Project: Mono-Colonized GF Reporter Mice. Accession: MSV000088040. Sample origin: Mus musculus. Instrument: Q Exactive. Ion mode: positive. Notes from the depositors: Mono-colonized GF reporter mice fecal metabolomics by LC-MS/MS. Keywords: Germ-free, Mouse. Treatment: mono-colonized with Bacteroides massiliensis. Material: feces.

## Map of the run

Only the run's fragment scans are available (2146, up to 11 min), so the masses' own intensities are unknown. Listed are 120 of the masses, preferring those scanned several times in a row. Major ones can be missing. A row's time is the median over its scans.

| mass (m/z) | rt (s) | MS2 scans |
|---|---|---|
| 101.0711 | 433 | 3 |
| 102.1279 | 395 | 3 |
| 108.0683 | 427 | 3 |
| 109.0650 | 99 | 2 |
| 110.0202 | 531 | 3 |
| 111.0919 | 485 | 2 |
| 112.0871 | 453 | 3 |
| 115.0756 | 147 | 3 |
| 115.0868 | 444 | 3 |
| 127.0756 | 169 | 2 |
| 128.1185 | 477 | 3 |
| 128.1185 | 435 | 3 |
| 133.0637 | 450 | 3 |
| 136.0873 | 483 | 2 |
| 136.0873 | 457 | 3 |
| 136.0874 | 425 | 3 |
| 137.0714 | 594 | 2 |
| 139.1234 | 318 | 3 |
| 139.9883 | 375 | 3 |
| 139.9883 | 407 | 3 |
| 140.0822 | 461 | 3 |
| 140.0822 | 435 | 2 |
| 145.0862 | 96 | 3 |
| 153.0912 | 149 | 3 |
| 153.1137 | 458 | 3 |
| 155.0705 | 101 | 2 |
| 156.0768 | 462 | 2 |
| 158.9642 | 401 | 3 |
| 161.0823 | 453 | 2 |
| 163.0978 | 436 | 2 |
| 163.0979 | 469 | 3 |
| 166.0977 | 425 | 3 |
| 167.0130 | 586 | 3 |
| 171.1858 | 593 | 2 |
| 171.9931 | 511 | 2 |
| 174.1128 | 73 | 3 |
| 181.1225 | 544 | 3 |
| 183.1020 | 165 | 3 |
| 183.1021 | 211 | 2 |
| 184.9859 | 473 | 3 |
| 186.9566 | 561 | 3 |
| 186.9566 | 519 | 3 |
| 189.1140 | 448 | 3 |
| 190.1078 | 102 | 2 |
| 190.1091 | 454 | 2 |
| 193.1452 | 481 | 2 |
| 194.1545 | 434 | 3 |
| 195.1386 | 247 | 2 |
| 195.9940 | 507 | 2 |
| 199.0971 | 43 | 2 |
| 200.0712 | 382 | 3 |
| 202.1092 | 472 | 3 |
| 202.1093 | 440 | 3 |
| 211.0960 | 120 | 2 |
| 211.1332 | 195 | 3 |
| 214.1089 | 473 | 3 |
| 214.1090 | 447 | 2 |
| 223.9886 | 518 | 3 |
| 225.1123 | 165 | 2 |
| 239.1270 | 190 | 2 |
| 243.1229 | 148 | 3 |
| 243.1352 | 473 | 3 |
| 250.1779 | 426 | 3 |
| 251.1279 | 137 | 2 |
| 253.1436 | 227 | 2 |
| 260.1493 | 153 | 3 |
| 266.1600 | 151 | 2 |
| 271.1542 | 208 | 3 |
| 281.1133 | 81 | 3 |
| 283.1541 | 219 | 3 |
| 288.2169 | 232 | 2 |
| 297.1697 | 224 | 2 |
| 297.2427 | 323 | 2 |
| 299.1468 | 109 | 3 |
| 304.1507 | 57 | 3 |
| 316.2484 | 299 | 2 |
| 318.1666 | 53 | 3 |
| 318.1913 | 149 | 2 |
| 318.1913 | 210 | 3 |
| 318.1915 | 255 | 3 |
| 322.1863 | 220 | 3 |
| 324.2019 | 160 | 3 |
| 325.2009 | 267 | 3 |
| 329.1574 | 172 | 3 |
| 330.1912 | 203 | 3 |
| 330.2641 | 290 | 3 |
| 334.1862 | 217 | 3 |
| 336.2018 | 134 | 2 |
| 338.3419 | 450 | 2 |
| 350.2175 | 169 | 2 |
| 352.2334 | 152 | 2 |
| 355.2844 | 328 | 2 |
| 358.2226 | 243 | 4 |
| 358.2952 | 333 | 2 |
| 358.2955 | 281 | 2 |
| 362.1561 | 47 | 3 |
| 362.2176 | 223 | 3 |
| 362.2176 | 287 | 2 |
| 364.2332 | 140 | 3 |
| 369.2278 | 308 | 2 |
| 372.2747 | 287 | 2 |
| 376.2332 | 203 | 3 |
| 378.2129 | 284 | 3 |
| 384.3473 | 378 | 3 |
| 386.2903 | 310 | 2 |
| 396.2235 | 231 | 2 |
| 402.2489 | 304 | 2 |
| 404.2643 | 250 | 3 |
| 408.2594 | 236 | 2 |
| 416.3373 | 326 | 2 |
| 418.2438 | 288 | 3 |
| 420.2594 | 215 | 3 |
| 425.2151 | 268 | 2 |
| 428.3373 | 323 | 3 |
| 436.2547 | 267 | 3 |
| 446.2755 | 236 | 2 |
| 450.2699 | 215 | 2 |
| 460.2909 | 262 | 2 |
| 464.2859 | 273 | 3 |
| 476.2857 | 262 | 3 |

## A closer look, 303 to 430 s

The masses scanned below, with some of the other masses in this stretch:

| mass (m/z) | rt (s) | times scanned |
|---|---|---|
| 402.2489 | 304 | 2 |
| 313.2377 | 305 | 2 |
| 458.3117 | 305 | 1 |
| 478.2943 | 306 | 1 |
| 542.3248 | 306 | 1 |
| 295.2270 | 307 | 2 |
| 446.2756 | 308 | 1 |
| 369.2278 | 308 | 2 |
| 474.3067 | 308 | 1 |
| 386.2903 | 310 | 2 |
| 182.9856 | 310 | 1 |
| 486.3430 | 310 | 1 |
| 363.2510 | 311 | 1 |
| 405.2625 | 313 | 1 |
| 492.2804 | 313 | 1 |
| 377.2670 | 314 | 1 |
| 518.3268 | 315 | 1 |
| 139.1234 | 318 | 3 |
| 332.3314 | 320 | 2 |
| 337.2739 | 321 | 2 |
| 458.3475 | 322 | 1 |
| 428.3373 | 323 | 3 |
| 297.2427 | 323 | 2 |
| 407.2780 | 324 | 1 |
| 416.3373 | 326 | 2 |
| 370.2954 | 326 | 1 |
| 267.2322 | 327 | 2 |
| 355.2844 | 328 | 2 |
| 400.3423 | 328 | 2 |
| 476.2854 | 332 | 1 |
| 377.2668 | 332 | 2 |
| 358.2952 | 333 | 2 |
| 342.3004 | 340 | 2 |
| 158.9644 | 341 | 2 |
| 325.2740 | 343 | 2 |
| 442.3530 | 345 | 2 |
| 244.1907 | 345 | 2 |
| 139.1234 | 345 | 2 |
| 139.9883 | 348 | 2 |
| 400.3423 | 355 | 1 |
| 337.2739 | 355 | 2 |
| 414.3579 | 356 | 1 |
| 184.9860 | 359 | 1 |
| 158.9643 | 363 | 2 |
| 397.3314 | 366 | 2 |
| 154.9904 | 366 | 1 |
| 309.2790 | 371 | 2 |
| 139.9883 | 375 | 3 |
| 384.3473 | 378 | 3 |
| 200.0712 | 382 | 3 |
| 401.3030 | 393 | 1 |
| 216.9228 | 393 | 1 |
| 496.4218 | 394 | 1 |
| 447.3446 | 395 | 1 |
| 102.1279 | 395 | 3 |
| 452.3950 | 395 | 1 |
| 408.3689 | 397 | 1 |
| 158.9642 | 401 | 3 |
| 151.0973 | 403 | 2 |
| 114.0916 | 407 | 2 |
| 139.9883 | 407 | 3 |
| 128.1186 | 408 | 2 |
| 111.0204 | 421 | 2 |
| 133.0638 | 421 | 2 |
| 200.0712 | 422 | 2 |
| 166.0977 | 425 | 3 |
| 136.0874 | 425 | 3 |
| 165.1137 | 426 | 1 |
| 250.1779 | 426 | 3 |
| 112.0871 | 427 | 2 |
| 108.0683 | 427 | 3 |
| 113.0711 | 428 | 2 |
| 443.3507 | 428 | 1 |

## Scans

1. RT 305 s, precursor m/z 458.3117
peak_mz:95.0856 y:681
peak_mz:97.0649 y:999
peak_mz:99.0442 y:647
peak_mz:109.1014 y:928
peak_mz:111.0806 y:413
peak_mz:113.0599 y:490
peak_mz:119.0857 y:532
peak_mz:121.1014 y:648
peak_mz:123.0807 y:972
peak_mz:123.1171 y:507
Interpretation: Best ion formula, uncertain: C24H44NO7+.

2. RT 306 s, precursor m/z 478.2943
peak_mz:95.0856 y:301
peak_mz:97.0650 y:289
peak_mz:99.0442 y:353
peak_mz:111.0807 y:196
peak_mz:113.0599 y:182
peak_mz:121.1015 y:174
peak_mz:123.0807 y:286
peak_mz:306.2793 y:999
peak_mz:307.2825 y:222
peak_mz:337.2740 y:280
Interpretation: Precursor loses C2H8NO4P to 337.2740. Ion C23H45NO7P+, likely [M+H]+ of C23H44NO7P; structure open. A better scan would help confirm this.

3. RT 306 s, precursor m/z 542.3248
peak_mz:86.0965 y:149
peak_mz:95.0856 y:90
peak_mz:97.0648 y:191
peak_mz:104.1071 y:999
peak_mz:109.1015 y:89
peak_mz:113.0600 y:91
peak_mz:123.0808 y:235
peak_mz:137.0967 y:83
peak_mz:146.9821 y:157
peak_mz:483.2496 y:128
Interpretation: Precursor loses C3H9N to 483.2496. Best ion formula, uncertain: C28H49NO7P+.

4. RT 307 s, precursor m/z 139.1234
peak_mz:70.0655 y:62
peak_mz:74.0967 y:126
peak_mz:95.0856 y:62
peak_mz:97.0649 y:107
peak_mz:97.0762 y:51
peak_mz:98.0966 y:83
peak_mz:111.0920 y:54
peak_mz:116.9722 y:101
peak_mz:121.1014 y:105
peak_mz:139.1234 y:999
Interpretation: Precursor loses C2H4 to 111.0920, C3H6 to 97.0762. Best ion formula, uncertain: C8H15N2+. The call may need more than this one scan.

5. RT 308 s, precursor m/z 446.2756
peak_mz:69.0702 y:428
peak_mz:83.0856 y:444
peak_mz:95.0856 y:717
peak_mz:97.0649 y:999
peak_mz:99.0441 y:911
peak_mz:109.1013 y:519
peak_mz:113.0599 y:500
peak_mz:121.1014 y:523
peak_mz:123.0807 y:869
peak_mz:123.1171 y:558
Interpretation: Ion C22H40NO8+, likely [M+NH4]+ of C22H36O8; structure open.

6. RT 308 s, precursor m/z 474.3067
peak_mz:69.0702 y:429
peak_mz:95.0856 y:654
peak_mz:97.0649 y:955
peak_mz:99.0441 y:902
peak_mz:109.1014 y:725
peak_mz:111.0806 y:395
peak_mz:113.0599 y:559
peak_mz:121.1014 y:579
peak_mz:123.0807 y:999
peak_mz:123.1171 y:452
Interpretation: Ion C24H44NO8+, likely [M+NH4]+ of C24H40O8; structure open.

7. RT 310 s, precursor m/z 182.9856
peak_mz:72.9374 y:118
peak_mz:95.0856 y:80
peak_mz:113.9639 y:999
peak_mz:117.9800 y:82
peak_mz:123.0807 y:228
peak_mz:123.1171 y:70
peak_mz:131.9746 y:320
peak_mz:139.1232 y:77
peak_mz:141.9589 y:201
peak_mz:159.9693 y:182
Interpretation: Likely iron adduct ion: FeC5H7N2O2+.

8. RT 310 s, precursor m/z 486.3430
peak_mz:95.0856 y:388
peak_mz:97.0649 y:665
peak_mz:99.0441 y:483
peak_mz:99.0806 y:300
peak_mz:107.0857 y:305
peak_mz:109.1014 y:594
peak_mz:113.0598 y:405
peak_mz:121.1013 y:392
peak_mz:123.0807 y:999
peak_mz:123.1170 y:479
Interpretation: Ion C26H48NO7+, likely [M+NH4]+ of C26H44O7; structure open.

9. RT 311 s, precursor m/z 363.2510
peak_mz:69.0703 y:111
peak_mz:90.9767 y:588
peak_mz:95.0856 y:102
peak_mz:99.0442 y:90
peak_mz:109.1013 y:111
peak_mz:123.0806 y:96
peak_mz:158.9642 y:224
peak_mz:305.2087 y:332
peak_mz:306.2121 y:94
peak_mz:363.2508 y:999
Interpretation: Best ion formula, uncertain: C20H36NaO4+.

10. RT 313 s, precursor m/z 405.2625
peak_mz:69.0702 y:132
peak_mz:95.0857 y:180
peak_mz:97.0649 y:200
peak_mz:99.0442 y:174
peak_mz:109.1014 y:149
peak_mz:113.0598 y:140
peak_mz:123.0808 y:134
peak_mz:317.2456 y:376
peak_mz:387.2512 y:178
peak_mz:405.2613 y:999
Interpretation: Precursor loses H2O to 387.2512. Ion C22H38NaO5+, likely [M+Na]+ of C22H38O5; structure open.

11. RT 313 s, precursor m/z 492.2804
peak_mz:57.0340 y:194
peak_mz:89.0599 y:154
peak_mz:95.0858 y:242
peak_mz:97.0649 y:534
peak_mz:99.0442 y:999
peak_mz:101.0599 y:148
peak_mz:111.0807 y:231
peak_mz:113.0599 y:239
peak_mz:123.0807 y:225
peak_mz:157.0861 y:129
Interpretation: Best ion formula, uncertain: C23H42NO10+. A better scan would help confirm this.

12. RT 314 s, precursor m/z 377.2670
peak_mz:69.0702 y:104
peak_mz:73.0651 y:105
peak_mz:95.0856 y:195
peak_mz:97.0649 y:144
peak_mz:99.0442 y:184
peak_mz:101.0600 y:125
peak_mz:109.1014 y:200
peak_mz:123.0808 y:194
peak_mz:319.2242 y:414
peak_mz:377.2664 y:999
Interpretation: Best ion formula, uncertain: C21H38NaO4+. A better scan would help confirm this.

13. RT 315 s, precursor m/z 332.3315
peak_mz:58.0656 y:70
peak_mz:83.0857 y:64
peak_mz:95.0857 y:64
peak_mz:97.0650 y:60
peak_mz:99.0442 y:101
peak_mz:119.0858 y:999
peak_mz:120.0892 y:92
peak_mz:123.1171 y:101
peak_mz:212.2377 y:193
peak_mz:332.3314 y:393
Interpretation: Tentatively dodecyl-[(4-ethylphenyl)methyl]-dimethylazanium, CCCCCCCCCCCC[N+](C)(C)Cc1ccc(CC)cc1 or a related isomer (C23H42N, [M]+).

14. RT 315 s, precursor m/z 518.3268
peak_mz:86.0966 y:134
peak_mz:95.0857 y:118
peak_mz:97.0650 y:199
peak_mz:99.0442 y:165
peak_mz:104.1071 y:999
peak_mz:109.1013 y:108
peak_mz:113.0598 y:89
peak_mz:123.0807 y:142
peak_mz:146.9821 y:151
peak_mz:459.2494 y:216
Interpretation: Fragments with one fitting formula: 109.1013 C8H13+, 104.1071 C5H14NO+, 97.0650 C6H9O+, 95.0857 C7H11+, 86.0966 C5H12N+. Commonly read as 104.1071 (choline), though other structures fit. Formula candidates: C33H44NO4+ 0.58. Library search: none.

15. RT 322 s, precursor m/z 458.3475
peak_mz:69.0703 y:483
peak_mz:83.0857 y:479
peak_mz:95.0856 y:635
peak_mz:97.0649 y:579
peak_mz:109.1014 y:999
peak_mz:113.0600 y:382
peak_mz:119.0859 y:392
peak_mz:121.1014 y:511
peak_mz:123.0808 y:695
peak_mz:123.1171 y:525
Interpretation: Ion C25H48NO6+, likely [M+NH4]+ of C25H44O6; structure open.

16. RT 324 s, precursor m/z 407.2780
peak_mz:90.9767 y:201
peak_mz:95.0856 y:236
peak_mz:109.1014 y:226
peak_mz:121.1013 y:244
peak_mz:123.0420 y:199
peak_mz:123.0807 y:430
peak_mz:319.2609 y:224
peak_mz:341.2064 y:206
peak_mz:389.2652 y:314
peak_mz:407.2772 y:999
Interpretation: Ion C22H40NaO5+, likely [M+Na]+ of C22H40O5; structure open.

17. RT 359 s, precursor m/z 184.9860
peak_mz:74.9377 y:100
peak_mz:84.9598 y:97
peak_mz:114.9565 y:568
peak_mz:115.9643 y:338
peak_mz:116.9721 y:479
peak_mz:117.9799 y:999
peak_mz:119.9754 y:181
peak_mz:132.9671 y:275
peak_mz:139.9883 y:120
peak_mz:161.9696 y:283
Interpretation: Formula: undetermined. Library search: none.

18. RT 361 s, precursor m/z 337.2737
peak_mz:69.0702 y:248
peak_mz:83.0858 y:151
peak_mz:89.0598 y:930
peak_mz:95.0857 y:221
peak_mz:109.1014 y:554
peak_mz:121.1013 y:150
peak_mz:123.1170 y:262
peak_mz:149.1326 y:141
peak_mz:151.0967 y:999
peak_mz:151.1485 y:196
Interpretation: The ion is C21H37O3+.

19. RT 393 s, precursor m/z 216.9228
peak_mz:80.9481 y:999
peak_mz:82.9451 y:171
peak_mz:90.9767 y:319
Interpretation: Likely salt cluster ion: C2O2ClF3Na3+.

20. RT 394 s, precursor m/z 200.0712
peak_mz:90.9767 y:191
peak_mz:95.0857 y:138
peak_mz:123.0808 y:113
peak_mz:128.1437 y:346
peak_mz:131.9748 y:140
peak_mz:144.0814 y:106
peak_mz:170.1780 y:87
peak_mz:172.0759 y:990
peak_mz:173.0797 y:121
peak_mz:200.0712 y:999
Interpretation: Precursor loses CO to 172.0759. Best ion formula, uncertain: C12H10NO2+. The call may need more than this one scan.

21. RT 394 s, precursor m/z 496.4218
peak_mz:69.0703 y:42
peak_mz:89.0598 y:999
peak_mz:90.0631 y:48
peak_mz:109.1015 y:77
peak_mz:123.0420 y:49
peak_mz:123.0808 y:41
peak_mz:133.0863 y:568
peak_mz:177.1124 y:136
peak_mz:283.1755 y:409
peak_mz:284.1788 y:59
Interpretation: Best ion formula, uncertain: C26H58NO7+.
Structure candidates for C26H54O7 [M+NH4]+, most likely first:
  41% 3,6,9,12,15,18-Hexaoxadotriacontan-1-ol, CCCCCCCCCCCCCCOCCOCCOCCOCCOCCOCCO
  59% none of these

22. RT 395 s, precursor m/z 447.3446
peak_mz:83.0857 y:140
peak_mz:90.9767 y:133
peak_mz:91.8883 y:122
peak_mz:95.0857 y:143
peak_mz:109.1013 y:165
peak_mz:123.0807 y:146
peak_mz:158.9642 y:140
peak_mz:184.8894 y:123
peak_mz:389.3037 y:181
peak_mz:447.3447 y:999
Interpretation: Best ion formula, uncertain: C26H48NaO4+. This ion alone may not settle the call.

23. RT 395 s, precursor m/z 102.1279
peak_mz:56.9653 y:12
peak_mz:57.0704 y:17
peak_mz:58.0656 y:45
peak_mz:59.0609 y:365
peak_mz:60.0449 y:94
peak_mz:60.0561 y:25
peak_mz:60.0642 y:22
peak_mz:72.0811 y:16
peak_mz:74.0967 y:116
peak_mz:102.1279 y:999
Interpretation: Precursor loses C2H4 to 74.0967. The ion is C6H16N+.

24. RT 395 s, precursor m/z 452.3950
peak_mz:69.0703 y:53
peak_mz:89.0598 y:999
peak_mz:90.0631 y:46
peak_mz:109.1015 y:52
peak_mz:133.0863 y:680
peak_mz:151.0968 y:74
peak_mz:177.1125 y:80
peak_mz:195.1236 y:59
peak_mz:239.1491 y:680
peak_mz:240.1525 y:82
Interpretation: Likely CCCCCCCCCCCCCCOCCOCCOCCOCCOCCO or a close isomer (C24H50O6, [M+NH4]+). Likely class: Organooxygen compounds.

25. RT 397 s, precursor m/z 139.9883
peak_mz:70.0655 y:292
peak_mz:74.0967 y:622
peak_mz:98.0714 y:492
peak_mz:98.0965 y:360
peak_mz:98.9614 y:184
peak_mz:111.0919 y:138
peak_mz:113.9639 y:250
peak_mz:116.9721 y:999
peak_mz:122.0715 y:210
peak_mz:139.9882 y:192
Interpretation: Likely inorganic or metal-containing ion. A better scan would help confirm this.

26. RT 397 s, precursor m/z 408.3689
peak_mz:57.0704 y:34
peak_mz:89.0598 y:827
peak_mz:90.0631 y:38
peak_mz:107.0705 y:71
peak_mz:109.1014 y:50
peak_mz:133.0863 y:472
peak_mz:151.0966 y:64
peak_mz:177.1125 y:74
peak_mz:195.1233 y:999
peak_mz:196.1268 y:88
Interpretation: Tentatively 2-[2-[2-(2-tetradecoxyethoxy)ethoxy]ethoxy]ethanol, CCCCCCCCCCCCCCOCCOCCOCCOCCO or a related isomer (C22H46O5, [M+NH4]+).

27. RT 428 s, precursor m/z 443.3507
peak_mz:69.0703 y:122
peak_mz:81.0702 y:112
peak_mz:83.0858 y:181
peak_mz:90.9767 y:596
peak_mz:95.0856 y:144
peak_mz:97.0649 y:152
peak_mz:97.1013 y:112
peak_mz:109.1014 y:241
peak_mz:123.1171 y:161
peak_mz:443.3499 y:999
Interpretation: Best ion formula, uncertain: C27H48NaO3+. This ion alone may not settle the call.

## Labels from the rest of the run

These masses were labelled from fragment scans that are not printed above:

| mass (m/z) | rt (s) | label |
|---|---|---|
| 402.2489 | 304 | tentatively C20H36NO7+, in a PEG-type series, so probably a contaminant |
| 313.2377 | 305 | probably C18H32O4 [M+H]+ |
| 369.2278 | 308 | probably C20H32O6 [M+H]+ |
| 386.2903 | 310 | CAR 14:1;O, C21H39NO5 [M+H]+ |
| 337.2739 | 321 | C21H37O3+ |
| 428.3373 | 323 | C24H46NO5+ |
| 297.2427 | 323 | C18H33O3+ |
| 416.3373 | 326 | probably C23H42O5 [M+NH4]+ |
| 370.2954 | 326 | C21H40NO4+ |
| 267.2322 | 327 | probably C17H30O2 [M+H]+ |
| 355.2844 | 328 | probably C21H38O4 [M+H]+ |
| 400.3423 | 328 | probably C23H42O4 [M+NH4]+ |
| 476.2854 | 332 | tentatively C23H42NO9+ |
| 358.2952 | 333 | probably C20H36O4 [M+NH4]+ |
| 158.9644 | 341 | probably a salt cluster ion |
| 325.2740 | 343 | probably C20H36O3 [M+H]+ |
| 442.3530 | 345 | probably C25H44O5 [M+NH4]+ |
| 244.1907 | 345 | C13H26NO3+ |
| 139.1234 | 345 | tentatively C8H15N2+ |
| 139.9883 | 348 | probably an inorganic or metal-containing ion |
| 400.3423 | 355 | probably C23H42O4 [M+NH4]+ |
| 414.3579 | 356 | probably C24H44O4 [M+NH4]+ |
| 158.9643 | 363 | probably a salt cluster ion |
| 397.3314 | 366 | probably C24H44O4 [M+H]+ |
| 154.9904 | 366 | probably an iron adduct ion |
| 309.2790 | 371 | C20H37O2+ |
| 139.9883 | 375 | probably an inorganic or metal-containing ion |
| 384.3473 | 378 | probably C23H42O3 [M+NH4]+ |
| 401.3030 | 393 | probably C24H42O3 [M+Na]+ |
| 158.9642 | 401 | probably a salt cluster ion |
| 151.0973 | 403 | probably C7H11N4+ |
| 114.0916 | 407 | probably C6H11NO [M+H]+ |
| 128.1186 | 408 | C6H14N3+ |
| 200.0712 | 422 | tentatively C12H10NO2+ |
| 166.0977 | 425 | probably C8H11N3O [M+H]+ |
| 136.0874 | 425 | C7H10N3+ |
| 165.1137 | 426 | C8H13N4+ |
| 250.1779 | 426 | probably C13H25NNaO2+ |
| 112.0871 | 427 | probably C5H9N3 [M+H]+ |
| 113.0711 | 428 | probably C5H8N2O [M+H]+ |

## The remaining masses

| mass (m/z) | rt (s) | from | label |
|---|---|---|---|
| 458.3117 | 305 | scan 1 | tentatively C24H44NO7+ |
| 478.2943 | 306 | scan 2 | probably C23H44NO7P [M+H]+ |
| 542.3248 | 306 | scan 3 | tentatively C28H49NO7P+ |
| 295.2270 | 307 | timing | probably [M+H-H2O]+ of the molecule that gives 313.2377 (C18H32O4) |
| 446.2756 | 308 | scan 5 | probably C22H36O8 [M+NH4]+, in a PEG-type series, so probably a contaminant |
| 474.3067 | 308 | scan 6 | probably C24H40O8 [M+NH4]+ |
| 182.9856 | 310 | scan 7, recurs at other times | probably an iron adduct ion (perhaps background, or a peak's tail) |
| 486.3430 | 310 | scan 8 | probably C26H44O7 [M+NH4]+ |
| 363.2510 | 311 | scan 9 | tentatively C20H36NaO4+ |
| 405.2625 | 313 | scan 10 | probably C22H38O5 [M+Na]+ |
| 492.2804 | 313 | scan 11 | tentatively C23H42NO10+ |
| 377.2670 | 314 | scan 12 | tentatively C21H38NaO4+ |
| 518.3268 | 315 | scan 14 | not assigned |
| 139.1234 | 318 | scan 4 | tentatively C8H15N2+ |
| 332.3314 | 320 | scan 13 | tentatively dodecyl-[(4-ethylphenyl)methyl]-dimethylazanium or an isomer, C23H42N [M]+, usually a lab contaminant |
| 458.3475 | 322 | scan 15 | probably C25H44O6 [M+NH4]+ |
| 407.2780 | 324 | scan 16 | probably C22H40O5 [M+Na]+ |
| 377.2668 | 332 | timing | probably [M+Na]+ of the molecule that gives 355.2844 (C21H38O4) |
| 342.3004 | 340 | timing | probably [M+NH4]+ of the molecule that gives 325.2740 (C20H36O3) |
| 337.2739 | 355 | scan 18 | C21H37O3+ |
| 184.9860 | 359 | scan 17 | not assigned |
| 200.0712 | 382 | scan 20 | tentatively C12H10NO2+ |
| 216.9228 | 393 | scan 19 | probably a salt cluster ion |
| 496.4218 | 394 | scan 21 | tentatively C26H58NO7+, in a PEG-type series, so probably a contaminant |
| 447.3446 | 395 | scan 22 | tentatively C26H48NaO4+ |
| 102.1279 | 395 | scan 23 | probably C6H16N+ |
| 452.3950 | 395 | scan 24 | likely CCCCCCCCCCCCCCOCCOCCOCCOCCOCCO or an isomer, C24H50O6 [M+NH4]+, usually a lab contaminant |
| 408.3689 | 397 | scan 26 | tentatively 2-[2-[2-(2-tetradecoxyethoxy)ethoxy]ethoxy]ethanol or an isomer, C22H46O5 [M+NH4]+, usually a lab contaminant |
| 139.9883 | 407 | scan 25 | probably an inorganic or metal-containing ion |
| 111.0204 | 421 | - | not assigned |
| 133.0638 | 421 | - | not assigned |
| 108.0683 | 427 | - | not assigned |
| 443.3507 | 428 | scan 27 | tentatively C27H48NaO3+ |

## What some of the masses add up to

- At 305 s, 2 masses probably come from one molecule, C18H32O4: 313.2377 [M+H]+ and 295.2270 [M+H-H2O]+.
- At 328 s, 2 masses probably come from one molecule, C21H38O4: 355.2844 [M+H]+ and 377.2668 [M+Na]+.
- At 343 s, 2 masses probably come from one molecule, C20H36O3: 325.2740 [M+H]+ and 342.3004 [M+NH4]+.